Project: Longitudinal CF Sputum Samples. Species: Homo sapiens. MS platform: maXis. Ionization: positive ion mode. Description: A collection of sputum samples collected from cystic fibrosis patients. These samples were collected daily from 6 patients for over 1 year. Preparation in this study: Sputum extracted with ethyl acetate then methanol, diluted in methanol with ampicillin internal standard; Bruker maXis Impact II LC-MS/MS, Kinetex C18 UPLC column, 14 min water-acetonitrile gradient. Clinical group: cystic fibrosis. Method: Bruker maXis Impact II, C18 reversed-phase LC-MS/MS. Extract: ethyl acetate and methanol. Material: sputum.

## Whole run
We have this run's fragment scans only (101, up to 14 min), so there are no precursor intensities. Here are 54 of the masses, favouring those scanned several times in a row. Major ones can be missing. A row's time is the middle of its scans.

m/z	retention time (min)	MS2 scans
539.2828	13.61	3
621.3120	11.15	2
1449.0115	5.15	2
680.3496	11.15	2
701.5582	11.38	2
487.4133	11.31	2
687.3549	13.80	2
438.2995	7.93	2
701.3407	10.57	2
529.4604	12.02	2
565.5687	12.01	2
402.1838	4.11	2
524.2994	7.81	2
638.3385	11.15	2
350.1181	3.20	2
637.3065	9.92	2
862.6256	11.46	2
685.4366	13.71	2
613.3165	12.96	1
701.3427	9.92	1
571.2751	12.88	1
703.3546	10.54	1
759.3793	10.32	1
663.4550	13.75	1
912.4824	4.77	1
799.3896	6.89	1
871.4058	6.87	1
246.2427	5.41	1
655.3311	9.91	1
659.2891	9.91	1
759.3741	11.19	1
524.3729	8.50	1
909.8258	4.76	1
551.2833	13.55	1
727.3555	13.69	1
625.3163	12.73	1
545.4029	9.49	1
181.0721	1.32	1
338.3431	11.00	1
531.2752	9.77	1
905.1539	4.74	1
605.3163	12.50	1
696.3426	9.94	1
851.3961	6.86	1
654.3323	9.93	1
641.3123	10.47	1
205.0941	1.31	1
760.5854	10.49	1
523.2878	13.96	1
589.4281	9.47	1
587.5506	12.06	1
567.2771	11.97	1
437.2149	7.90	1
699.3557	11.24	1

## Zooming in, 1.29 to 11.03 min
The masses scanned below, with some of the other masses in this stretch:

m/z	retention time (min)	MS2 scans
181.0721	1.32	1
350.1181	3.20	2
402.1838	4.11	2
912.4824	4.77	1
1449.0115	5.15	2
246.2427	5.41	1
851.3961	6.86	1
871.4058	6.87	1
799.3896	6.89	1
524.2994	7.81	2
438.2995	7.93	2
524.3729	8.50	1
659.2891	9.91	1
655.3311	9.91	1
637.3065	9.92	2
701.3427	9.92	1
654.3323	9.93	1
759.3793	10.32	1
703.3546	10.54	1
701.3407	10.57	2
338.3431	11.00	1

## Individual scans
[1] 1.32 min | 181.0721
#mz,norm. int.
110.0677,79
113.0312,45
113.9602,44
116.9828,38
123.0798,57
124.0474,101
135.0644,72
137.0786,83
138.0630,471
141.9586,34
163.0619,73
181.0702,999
The ion is C7H9N4O2+. A better scan would help confirm this.

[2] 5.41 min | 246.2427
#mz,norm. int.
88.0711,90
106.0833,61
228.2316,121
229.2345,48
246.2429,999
The ion is C14H32NO2+.

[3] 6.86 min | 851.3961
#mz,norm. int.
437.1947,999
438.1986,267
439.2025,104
Tentative composition C48H60NaO12+. Estimated probability 0.74.

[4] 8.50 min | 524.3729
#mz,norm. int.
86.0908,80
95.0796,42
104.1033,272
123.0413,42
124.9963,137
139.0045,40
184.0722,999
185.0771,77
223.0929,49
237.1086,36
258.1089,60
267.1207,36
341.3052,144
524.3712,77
The ion is C26H55NO7P+. Estimated probability 0.97. Class: Glycerophospholipids. A better scan would help confirm this.
Peaks: 184.0722 C5H15NO4P+; 258.1089 C8H21NO6P+; 341.3052 C21H41O3+ (loss of C5H14NO4P); 524.3712 C26H55NO7P+ (precursor)

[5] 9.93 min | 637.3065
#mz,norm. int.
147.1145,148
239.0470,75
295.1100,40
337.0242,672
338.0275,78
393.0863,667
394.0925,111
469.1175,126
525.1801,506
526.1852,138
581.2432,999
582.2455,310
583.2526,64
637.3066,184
Tentative composition C33H51O8P2+. Estimated probability 0.58.
Peaks: 393.0863 C15H23O8P2+; 469.1175 C21H27O8P2+ (loss of C12H24); 525.1801 C25H35O8P2+ (loss of C8H16); 581.2432 C29H43O8P2+ (loss of C4H8); 583.2526 C29H45O8P2+ (loss of C4H6); 637.3066 C33H51O8P2+ (precursor)
Ranked candidates for C33H50O8P2 [M+H]+: CC(C)(C)c1ccc(OP2(=O)OCC3(CO2)COP(=O)(Oc2ccc(C(C)(C)C)cc2C(C)(C)C)OC3)c(C(C)(C)C)c1, p=47%; other, p=53%

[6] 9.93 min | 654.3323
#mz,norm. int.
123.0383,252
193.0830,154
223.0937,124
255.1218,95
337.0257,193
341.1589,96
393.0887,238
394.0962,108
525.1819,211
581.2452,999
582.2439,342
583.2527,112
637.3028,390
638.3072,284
Tentative composition C33H54NO8P2+. This spectrum alone may not be enough to confirm it. Estimated probability 0.64.
Peaks: 255.1218 C13H19O5+; 394.0962 C18H22NO5P2+; 525.1819 C25H35O8P2+ (loss of C8H19N); 581.2452 C29H43O8P2+ (loss of C4H11N); 583.2527 C29H45O8P2+ (loss of C4H9N); 637.3028 C33H51O8P2+ (loss of NH3)

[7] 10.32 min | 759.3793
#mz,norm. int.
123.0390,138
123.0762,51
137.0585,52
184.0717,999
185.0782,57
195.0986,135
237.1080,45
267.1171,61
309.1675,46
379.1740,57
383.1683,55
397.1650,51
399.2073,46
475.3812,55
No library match. No confident formula.

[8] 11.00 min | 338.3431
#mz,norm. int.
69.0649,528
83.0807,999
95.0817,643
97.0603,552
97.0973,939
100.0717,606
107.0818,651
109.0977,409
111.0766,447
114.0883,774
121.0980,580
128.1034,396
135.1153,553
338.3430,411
Tentative composition C22H44NO+. A better scan would help confirm this. Some main peaks are unassigned, so the spectrum may be mixed.

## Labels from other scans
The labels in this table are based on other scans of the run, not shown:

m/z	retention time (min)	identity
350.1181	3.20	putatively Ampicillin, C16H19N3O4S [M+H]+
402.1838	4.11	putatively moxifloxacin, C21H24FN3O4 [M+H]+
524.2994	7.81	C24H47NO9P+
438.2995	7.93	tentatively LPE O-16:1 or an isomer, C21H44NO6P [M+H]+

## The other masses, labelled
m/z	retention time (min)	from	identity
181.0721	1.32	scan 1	probably C7H9N4O2+
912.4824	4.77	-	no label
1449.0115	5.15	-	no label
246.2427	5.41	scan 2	probably C14H32NO2+
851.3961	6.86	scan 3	tentatively C48H60NaO12+
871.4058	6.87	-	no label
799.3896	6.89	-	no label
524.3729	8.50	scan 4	probably C26H55NO7P+
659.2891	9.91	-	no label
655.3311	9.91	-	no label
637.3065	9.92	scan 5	tentatively C33H51O8P2+
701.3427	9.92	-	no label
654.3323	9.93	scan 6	tentatively C33H54NO8P2+
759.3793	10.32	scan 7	no label
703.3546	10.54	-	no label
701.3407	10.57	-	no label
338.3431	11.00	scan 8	tentatively C22H44NO+ (the spectrum may be mixed)